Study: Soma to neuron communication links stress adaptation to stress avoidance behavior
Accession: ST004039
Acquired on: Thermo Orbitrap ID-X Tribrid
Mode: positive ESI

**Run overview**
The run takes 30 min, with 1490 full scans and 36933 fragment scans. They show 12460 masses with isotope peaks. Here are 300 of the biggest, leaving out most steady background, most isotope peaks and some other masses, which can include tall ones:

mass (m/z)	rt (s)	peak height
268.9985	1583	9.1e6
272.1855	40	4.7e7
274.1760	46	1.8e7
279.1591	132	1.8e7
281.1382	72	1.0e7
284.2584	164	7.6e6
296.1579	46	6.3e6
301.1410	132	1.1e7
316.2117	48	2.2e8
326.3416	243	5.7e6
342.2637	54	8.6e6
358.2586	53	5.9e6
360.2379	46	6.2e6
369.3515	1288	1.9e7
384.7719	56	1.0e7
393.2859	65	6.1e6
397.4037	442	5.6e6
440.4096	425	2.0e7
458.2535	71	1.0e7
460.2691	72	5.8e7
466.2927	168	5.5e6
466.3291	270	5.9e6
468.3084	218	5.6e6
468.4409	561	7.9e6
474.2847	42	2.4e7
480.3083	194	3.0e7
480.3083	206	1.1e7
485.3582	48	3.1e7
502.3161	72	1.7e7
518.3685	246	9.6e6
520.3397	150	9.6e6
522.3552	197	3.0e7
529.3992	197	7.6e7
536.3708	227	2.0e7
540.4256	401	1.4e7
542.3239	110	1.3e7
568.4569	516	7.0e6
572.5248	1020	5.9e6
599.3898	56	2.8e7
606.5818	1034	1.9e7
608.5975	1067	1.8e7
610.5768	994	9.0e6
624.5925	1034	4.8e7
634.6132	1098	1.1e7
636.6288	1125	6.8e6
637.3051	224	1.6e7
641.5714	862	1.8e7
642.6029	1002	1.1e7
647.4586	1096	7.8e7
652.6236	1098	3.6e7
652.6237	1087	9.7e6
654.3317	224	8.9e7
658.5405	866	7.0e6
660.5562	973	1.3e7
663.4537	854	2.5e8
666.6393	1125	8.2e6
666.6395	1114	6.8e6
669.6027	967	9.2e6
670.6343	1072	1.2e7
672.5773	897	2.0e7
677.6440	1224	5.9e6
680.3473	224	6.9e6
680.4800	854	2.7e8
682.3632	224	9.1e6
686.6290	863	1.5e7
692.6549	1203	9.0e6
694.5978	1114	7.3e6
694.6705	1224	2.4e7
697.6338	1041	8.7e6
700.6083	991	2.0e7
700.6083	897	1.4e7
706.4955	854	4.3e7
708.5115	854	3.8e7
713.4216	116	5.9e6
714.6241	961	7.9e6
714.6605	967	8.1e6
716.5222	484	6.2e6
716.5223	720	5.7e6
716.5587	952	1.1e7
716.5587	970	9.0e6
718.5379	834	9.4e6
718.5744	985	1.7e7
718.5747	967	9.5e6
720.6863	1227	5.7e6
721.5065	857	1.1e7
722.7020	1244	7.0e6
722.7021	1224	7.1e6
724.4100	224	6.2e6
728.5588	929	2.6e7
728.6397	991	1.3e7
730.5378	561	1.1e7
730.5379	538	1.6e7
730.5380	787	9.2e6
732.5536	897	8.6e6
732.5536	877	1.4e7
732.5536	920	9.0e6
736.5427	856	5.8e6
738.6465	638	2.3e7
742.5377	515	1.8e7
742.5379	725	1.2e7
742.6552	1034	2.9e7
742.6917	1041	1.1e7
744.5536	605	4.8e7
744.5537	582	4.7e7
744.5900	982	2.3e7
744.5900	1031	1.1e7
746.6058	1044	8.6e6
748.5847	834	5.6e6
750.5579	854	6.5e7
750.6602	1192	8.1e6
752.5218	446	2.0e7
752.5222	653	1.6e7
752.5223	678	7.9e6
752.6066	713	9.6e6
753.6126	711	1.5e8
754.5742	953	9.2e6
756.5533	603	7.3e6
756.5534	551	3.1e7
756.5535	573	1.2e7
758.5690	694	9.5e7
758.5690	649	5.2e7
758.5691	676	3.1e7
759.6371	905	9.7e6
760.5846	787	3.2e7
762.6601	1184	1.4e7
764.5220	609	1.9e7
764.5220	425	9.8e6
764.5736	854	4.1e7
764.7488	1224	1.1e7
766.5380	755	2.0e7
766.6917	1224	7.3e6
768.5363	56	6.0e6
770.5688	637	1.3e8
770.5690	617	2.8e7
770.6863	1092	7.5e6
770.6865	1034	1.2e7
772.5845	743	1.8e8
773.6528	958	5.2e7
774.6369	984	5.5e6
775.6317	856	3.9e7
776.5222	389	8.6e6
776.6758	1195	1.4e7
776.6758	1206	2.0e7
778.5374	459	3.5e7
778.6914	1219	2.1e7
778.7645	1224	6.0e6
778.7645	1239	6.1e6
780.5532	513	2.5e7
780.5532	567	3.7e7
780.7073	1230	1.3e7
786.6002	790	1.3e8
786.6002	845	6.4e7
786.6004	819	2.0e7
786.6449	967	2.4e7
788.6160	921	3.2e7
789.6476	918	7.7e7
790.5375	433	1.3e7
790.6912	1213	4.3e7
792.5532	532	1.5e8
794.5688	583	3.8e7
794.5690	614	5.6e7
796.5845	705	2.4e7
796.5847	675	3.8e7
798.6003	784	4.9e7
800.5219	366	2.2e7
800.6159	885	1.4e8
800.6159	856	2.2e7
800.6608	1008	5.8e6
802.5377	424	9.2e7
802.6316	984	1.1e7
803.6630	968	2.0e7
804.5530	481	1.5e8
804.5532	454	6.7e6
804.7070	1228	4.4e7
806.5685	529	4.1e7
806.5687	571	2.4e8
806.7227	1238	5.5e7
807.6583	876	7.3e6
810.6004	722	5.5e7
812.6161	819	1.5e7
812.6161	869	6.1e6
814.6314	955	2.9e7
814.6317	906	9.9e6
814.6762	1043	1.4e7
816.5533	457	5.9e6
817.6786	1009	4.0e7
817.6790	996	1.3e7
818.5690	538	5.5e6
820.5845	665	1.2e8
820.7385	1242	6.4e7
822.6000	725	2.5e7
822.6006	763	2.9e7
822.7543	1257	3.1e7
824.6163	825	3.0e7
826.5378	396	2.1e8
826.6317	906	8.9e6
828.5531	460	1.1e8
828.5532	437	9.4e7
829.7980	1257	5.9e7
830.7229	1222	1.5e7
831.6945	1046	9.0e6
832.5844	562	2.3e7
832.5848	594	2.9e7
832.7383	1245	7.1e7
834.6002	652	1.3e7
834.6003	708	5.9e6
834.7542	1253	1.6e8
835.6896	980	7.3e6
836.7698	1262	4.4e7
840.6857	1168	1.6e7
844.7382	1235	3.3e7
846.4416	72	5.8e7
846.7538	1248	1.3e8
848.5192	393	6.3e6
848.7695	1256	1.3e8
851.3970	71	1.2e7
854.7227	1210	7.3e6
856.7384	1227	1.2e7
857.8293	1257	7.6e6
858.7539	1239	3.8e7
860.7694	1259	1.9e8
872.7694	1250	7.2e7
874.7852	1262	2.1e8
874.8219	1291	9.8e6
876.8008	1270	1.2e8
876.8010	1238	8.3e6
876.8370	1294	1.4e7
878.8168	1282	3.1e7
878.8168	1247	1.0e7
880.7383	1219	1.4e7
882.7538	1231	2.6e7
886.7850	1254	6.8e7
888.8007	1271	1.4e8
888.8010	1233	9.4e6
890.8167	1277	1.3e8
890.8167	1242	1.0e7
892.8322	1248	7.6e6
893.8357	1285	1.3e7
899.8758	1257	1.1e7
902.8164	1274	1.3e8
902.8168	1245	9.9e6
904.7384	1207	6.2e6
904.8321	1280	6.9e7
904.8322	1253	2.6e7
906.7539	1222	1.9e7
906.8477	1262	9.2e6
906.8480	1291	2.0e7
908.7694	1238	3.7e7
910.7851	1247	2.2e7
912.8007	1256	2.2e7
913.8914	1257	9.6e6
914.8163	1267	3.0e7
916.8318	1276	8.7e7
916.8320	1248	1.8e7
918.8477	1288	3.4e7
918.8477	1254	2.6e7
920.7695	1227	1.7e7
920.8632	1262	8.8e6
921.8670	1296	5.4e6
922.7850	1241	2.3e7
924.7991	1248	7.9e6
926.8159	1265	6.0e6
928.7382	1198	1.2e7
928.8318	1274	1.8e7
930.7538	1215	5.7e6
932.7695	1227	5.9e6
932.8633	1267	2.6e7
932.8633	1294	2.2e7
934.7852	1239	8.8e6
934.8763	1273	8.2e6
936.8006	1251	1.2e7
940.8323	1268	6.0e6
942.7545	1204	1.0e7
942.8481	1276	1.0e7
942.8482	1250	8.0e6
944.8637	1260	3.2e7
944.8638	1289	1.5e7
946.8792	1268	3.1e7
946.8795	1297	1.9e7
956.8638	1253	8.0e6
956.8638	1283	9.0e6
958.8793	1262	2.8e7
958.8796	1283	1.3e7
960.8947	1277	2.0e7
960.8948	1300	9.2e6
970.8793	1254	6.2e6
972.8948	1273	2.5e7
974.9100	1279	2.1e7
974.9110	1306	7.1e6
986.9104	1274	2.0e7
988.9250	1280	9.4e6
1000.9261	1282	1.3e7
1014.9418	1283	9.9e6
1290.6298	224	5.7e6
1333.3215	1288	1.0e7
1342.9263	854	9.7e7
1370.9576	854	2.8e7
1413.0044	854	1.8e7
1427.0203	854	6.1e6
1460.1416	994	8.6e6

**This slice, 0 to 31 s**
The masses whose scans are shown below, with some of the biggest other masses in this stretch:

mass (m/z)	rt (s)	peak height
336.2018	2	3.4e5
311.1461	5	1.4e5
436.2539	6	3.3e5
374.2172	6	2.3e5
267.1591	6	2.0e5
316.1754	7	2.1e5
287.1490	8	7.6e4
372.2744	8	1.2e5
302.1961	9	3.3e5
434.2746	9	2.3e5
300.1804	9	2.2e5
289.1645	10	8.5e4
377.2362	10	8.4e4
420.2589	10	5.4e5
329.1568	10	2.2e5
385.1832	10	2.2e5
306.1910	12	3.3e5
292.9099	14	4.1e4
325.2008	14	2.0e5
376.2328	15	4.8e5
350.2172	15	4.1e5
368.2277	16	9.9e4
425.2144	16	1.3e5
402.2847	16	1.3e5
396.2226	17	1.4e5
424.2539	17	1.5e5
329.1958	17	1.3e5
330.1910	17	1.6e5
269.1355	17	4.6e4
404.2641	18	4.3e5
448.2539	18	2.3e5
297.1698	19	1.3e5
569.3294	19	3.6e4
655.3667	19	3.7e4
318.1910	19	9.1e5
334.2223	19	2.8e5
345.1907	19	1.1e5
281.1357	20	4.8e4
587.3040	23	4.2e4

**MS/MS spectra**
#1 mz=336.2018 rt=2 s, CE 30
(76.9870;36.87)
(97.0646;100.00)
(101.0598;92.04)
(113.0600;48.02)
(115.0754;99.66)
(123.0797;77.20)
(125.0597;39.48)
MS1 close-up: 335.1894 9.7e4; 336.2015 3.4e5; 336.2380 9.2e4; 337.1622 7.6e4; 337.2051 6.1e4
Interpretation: The ion is C15H30NO7+. Confidence 0.94.
Assigned peaks:
- 97.0646 C6H9O+
- 101.0598 C5H9O2+
- 113.0600 C6H9O2+
- 115.0754 C6H11O2+
- 123.0797 C8H11O+
- 125.0597 C7H9O2+

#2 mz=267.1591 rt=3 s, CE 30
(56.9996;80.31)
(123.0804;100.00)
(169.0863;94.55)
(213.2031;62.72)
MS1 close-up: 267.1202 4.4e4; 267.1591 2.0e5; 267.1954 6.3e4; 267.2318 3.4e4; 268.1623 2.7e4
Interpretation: The ion is C15H23O4+. Confidence 0.97.
Assigned peaks:
- 123.0804 C8H11O+ (C7H12O3 lost)
- 169.0863 C9H13O3+ (C6H10O lost)

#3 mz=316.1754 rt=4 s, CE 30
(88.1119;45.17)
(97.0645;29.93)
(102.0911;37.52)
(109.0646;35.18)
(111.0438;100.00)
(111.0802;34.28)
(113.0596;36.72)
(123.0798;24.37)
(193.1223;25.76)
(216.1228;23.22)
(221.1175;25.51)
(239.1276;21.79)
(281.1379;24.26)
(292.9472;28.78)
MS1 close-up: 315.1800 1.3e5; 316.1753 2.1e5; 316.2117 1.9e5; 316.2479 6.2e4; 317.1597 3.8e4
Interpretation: The ion is C15H26NO6+. Confidence 1.00.
Assigned peaks:
- 97.0645 C6H9O+
- 109.0646 C7H9O+
- 111.0438 C6H7O2+
- 111.0802 C7H11O+
- 113.0596 C6H9O2+
- 123.0798 C8H11O+ (C7H15NO5 lost)
- 193.1223 C12H17O2+ (C3H9NO4 lost)
- 216.1228 C10H18NO4+ (C5H8O2 lost)
- 221.1175 C13H17O3+
- 239.1276 C13H19O4+ (C2H7NO2 lost)
- 281.1379 C15H21O5+ (H2O + NH3 lost)

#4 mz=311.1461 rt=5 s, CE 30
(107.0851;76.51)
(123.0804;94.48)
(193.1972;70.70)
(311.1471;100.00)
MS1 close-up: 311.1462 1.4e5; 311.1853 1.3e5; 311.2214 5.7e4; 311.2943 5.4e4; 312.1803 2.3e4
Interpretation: The ion is C14H24NaO6+. Another ion of the same compound would help confirm this. Confidence 0.95.
Assigned peaks:
- 107.0851 C8H11+
- 123.0804 C8H11O+ (C6H13NaO5 lost)
- 311.1471 precursor

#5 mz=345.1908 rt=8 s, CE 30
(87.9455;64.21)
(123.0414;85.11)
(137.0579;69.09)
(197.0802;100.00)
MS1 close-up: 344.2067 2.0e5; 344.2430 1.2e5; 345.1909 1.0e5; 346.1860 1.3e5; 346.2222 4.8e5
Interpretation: The ion is C17H29O7+. A better scan would help confirm this. Much of the strong signal is not assigned to this ion. The spectrum may be mixed.

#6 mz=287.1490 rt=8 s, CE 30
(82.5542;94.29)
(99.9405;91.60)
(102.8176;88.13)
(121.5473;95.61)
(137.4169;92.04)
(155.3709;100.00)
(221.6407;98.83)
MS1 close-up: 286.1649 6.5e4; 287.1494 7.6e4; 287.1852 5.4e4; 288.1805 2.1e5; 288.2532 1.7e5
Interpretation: Tentative composition C14H23O6+. Another ion of the same compound would help confirm this. Much of the strong signal is not assigned to this ion.

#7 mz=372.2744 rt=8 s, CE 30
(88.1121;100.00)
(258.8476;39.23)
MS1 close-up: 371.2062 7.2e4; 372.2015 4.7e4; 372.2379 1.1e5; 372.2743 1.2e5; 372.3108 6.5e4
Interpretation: The ion is C20H38NO5+. A better scan would help confirm this. Confidence 0.95. The spectrum may be mixed.
Assigned peaks:
- 88.1121 C5H14N+
Ranked candidates for C20H34O5 [M+NH4]+:
- PGD1, CCCCCC(O)C=CC1C(=O)CC(O)C1CCCCCCC(=O)O 23%
- alprostadil, CCCCCC(O)C=CC1C(O)CC(=O)C1CCCCCCC(=O)O 3%
- something else 74%

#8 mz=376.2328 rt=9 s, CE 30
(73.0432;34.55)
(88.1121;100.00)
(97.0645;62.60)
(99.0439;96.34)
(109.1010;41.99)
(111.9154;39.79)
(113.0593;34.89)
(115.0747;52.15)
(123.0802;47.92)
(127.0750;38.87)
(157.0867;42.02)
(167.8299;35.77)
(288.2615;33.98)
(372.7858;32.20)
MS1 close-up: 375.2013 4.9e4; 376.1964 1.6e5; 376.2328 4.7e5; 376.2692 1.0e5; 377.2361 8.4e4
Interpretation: Tentative composition C18H34NO7+. A better scan would help confirm this. Confidence 0.86.
Assigned peaks:
- 88.1121 C5H14N+
- 97.0645 C6H9O+
- 99.0439 C5H7O2+
- 109.1010 C8H13+
- 113.0593 C6H9O2+
- 115.0747 C6H11O2+
- 123.0802 C8H11O+
- 127.0750 C7H11O2+

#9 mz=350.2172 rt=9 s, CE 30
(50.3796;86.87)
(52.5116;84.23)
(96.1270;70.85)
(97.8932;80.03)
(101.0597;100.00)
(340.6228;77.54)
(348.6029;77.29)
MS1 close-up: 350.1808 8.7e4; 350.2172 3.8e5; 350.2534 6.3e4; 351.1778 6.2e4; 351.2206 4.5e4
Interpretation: The ion is C16H32NO7+. A better scan would help confirm this. Much of the strong signal is not assigned to this ion.

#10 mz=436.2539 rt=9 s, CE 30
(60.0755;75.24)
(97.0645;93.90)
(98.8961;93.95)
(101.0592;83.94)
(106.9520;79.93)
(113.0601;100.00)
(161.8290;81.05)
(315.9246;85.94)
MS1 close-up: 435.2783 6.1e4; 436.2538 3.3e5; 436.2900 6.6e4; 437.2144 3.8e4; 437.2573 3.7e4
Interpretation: The ion is C20H38NO9+. A better scan would help confirm this. Much of the strong signal is not assigned to this ion.

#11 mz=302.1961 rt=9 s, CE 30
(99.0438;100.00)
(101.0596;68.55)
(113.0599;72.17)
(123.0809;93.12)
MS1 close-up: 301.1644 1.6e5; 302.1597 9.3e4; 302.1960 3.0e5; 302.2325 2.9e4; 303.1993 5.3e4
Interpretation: The ion is C15H28NO5+. Confidence 0.97.
Assigned peaks:
- 99.0438 C5H7O2+
- 101.0596 C5H9O2+
- 113.0599 C6H9O2+ (C9H19NO3 lost)
- 123.0809 C8H11O+ (C7H17NO4 lost)

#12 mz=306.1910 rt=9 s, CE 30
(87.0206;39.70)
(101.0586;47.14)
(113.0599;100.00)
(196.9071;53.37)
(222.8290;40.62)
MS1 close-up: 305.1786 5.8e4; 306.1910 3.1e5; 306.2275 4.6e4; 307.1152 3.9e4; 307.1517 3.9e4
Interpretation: The ion is C14H28NO6+. A better scan would help confirm this. Confidence 0.93.
Assigned peaks:
- 101.0586 C5H9O2+
- 113.0599 C6H9O2+ (C8H19NO4 lost)

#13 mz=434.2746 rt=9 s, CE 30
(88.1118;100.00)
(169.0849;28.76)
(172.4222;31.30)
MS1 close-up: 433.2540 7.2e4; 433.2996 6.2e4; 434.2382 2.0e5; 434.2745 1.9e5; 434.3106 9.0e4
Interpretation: Tentative composition C21H40NO8+. A better scan would help confirm this. Confidence 0.80. The spectrum may be mixed.
Assigned peaks:
- 88.1118 C5H14N+
- 169.0849 C9H13O3+

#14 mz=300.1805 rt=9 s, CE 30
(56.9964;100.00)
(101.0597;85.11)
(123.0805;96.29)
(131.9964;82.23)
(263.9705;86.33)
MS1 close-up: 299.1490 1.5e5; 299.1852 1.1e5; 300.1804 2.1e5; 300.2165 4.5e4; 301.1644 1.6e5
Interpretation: Tentative composition C15H26NO5+. Confidence 0.71.
Assigned peaks:
- 56.9964 C2HO2+
- 101.0597 C5H9O2+ (C10H17NO3 lost)
- 123.0805 C8H11O+ (C7H15NO4 lost)

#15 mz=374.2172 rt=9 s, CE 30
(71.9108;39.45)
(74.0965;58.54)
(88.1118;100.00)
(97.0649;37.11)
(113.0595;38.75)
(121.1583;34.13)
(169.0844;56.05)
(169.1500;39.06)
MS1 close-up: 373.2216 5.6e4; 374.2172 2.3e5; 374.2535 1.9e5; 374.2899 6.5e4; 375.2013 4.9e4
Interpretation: Tentative composition C18H32NO7+. A better scan would help confirm this. Confidence 0.84. The spectrum may be mixed.
Assigned peaks:
- 97.0649 C6H9O+
- 113.0595 C6H9O2+

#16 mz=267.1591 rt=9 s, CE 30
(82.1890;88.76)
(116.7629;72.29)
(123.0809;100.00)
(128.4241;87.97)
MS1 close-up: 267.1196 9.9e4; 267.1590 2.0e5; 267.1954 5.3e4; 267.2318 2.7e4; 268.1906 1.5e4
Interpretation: The ion is C15H23O4+. A better scan would help confirm this.

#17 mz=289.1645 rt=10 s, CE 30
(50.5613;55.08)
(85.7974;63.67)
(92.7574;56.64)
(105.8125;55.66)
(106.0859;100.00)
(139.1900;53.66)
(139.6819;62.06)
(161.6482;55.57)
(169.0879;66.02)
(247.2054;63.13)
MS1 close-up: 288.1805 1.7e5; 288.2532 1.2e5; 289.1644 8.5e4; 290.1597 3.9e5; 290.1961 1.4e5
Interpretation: Tentative composition C14H25O6+. Another ion of the same compound would help confirm this. Much of the strong signal is not assigned to this ion. The spectrum may be mixed.

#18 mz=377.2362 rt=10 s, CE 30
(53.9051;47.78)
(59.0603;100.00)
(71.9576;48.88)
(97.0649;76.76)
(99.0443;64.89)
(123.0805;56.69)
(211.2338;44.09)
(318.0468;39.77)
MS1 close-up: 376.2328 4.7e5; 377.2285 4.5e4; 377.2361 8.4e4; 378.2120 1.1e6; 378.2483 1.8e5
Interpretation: Tentative composition C18H34NO7+. What was isolated is the M+1 isotope of that ion. The spectrum may be mixed.

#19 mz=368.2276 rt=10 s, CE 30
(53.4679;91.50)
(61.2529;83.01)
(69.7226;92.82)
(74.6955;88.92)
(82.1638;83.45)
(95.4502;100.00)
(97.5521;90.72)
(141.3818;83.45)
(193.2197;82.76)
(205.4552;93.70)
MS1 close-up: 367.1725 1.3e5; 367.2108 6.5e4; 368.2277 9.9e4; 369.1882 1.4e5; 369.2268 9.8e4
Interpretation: Tentative composition C16H34NO8+. Another ion of the same compound would help confirm this. Much of the strong signal is not assigned to this ion.

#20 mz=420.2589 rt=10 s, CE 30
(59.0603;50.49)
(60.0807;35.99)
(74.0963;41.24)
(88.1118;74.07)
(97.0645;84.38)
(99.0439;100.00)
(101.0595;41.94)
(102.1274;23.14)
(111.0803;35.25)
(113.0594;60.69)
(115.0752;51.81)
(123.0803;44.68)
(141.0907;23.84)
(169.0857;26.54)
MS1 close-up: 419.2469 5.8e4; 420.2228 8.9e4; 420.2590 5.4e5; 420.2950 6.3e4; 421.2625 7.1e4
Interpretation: Tentative composition C20H38NO8+. Confidence 0.88.
Assigned peaks:
- 97.0645 C6H9O+
- 99.0439 C5H7O2+
- 101.0595 C5H9O2+
- 111.0803 C7H11O+
- 113.0594 C6H9O2+
- 115.0752 C6H11O2+
- 123.0803 C8H11O+
- 141.0907 C8H13O2+
- 169.0857 C9H13O3+

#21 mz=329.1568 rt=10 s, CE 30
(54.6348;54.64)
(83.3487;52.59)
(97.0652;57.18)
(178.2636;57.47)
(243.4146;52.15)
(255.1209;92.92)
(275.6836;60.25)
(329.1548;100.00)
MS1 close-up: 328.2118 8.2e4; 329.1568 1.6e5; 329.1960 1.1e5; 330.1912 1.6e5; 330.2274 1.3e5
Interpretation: Tentative composition C14H26NaO7+. A better scan would help confirm this. Much of the strong signal is not assigned to this ion. The spectrum may be mixed.

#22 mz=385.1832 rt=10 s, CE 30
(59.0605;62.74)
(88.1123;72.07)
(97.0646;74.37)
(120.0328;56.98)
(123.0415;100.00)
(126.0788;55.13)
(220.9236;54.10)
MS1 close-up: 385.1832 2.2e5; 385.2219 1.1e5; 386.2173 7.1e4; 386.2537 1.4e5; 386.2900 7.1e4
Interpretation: The ion is C17H30NaO8+. Another ion of the same compound would help confirm this. Much of the strong signal is not assigned to this ion.

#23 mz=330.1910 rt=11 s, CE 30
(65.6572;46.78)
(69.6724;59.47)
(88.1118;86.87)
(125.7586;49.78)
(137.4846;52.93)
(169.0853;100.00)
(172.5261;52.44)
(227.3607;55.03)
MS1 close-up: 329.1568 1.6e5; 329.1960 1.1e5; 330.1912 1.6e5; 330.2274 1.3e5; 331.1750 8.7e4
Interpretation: Tentative composition C16H28NO6+. Much of the strong signal is not assigned to this ion. The spectrum may be mixed.

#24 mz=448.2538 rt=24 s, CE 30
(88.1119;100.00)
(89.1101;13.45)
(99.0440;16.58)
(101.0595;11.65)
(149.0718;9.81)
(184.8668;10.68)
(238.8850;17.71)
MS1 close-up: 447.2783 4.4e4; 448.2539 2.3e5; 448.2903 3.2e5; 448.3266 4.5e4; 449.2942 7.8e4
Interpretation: Ranked ion formulas (unconfirmed): C21H38NO9+, score 0.51. Under C21H38NO9+: peaks explained: 101.0595 C5H9O2+, 99.0440 C5H7O2+. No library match. The spectrum may be mixed.

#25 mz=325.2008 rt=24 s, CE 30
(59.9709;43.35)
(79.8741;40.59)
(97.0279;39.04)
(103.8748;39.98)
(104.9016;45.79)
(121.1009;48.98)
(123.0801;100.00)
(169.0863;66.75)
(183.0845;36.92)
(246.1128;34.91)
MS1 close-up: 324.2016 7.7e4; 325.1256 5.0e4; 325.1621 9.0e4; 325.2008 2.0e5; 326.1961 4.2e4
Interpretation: Tentative composition C18H29O5+. A better scan would help confirm this. Confidence 0.71. The spectrum may be mixed.
Assigned peaks:
- 97.0279 C5H5O2+
- 121.1009 C9H13+
- 123.0801 C8H11O+
- 169.0863 C9H13O3+ (C9H16O2 lost)

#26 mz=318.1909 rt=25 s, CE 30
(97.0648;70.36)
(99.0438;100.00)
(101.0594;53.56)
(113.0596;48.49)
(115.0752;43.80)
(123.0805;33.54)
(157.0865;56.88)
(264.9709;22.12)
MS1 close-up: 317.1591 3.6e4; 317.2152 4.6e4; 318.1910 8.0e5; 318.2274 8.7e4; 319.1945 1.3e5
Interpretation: Tentative composition C15H28NO6+. Confidence 0.87.
Assigned peaks:
- 97.0648 C6H9O+
- 99.0438 C5H7O2+
- 101.0594 C5H9O2+
- 113.0596 C6H9O2+
- 115.0752 C6H11O2+
- 123.0805 C8H11O+ (C7H17NO5 lost)
- 157.0865 C8H13O3+ (C7H15NO3 lost)

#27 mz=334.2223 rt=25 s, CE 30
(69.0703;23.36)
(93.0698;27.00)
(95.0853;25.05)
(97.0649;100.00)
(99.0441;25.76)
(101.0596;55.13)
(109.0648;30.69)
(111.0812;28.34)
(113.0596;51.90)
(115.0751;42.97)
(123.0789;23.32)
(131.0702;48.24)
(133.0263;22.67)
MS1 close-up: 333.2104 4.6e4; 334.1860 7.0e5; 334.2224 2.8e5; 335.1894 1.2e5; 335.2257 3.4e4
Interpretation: C16H32NO6+; most likely C16H28O6 as [M+NH4]+. No structure assigned. Confidence 0.75. The spectrum may be mixed.
Assigned peaks:
- 69.0703 C5H9+
- 93.0698 C7H9+
- 95.0853 C7H11+
- 97.0649 C6H9O+
- 99.0441 C5H7O2+
- 101.0596 C5H9O2+
- 109.0648 C7H9O+
- 111.0812 C7H11O+
- 113.0596 C6H9O2+
- 115.0751 C6H11O2+
- 131.0702 C6H11O3+

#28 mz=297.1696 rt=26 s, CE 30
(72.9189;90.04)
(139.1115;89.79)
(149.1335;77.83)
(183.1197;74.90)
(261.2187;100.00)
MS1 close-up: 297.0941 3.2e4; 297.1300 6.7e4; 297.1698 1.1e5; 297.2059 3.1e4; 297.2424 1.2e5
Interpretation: Tentative composition C16H25O5+. Another ion of the same compound would help confirm this. Much of the strong signal is not assigned to this ion. The spectrum may be mixed.

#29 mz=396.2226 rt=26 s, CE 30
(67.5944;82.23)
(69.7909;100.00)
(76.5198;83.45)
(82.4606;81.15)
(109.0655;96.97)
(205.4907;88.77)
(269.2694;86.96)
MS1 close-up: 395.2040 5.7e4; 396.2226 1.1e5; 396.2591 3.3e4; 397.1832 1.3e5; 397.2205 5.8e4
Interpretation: Tentative composition C17H34NO9+. Another ion of the same compound would help confirm this. Much of the strong signal is not assigned to this ion.

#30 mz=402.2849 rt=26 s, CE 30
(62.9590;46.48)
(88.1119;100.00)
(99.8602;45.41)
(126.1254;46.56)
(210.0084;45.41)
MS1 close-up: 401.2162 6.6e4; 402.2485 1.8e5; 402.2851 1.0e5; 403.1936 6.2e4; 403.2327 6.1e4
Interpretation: Tentative composition C21H40NO6+. A better scan would help confirm this. Much of the strong signal is not assigned to this ion. The spectrum may be mixed.

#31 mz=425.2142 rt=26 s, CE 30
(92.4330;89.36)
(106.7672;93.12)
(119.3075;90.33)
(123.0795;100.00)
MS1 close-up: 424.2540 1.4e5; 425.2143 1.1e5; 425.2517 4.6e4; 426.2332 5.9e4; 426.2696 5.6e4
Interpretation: Tentative composition C20H34NaO8+. Another ion of the same compound would help confirm this. Much of the strong signal is not assigned to this ion. The spectrum may be mixed.

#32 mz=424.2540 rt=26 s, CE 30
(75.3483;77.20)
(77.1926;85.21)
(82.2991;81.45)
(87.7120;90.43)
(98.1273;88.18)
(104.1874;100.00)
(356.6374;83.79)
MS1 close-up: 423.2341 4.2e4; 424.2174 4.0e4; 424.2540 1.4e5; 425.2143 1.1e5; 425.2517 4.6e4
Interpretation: Tentative composition C19H38NO9+. Another ion of the same compound would help confirm this. Much of the strong signal is not assigned to this ion.

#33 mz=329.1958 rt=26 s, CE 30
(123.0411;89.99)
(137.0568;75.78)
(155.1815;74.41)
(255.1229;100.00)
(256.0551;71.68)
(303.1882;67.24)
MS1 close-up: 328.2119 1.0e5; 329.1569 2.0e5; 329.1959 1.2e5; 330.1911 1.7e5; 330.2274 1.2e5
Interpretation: Tentative composition C17H29O6+. Another ion of the same compound would help confirm this. Much of the strong signal is not assigned to this ion. The spectrum may be mixed.

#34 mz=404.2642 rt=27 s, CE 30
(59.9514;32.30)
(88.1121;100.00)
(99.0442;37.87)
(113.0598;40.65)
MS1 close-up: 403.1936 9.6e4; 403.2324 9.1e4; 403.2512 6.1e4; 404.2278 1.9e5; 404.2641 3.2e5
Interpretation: Tentative composition C20H38NO7+. Confidence 0.52.
Assigned peaks:
- 88.1121 C5H14N+
- 99.0442 C5H7O2+
- 113.0598 C6H9O2+

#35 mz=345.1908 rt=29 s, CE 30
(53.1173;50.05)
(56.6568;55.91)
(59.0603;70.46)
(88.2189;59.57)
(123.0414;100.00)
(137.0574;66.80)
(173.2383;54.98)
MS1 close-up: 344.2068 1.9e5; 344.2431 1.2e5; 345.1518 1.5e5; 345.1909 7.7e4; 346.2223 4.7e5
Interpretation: Tentative composition C17H29O7+. Another ion of the same compound would help confirm this. Much of the strong signal is not assigned to this ion. The spectrum may be mixed.

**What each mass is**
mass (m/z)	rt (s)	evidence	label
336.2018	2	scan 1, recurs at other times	C15H30NO7+ (perhaps background, or a peak's tail)
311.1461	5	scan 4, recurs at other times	probably C14H24NaO6+ (perhaps background, or a peak's tail)
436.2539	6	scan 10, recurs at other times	probably C20H38NO9+ (the spectrum may be mixed) (perhaps background, or a peak's tail)
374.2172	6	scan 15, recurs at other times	tentatively C18H32NO7+ (the spectrum may be mixed) (perhaps background, or a peak's tail)
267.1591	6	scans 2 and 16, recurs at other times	C15H23O4+ (perhaps background, or a peak's tail)
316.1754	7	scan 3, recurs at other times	C15H26NO6+ (perhaps background, or a peak's tail)
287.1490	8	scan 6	tentatively C14H23O6+ (the spectrum may be mixed)
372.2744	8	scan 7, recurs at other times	probably C20H38NO5+ (the spectrum may be mixed) (perhaps background, or a peak's tail)
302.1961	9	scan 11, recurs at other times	C15H28NO5+ (perhaps background, or a peak's tail)
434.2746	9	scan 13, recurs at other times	tentatively C21H40NO8+ (the spectrum may be mixed) (perhaps background, or a peak's tail)
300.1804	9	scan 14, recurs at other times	tentatively C15H26NO5+ (perhaps background, or a peak's tail)
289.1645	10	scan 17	tentatively C14H25O6+ (the spectrum may be mixed)
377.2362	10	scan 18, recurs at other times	perhaps an isotope peak of C18H34NO7+ (perhaps background, or a peak's tail)
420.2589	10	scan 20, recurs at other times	tentatively C20H38NO8+ (perhaps background, or a peak's tail)
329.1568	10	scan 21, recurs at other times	tentatively C14H26NaO7+ (the spectrum may be mixed) (perhaps background, or a peak's tail)
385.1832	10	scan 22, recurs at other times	probably C17H30NaO8+ (the spectrum may be mixed) (perhaps background, or a peak's tail)
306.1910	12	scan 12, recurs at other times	probably C14H28NO6+ (perhaps background, or a peak's tail)
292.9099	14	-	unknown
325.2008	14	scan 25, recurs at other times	tentatively C18H29O5+ (the spectrum may be mixed) (perhaps background, or a peak's tail)
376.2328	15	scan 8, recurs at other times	tentatively C18H34NO7+ (perhaps background, or a peak's tail)
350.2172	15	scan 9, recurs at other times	probably C16H32NO7+ (the spectrum may be mixed) (perhaps background, or a peak's tail)
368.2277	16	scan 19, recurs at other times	tentatively C16H34NO8+ (the spectrum may be mixed) (perhaps background, or a peak's tail)
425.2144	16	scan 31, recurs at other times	tentatively C20H34NaO8+ (the spectrum may be mixed) (perhaps background, or a peak's tail)
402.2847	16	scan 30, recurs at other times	tentatively C21H40NO6+ (the spectrum may be mixed) (perhaps background, or a peak's tail)
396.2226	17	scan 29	tentatively C17H34NO9+ (the spectrum may be mixed)
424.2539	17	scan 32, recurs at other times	tentatively C19H38NO9+ (the spectrum may be mixed) (perhaps background, or a peak's tail)
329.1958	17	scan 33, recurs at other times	tentatively C17H29O6+ (the spectrum may be mixed) (perhaps background, or a peak's tail)
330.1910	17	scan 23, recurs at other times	tentatively C16H28NO6+ (the spectrum may be mixed) (perhaps background, or a peak's tail)
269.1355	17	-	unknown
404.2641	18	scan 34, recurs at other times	tentatively C20H38NO7+ (perhaps background, or a peak's tail)
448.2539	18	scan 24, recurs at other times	unknown (perhaps background, or a peak's tail)
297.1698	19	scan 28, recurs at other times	tentatively C16H25O5+ (the spectrum may be mixed) (perhaps background, or a peak's tail)
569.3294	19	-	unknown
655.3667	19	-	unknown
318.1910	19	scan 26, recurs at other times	tentatively C15H28NO6+ (perhaps background, or a peak's tail)
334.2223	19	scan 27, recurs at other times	probably C16H28O6 [M+NH4]+ (the spectrum may be mixed) (perhaps background, or a peak's tail)
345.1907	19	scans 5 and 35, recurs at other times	probably C17H29O7+ (the spectrum may be mixed) (perhaps background, or a peak's tail)
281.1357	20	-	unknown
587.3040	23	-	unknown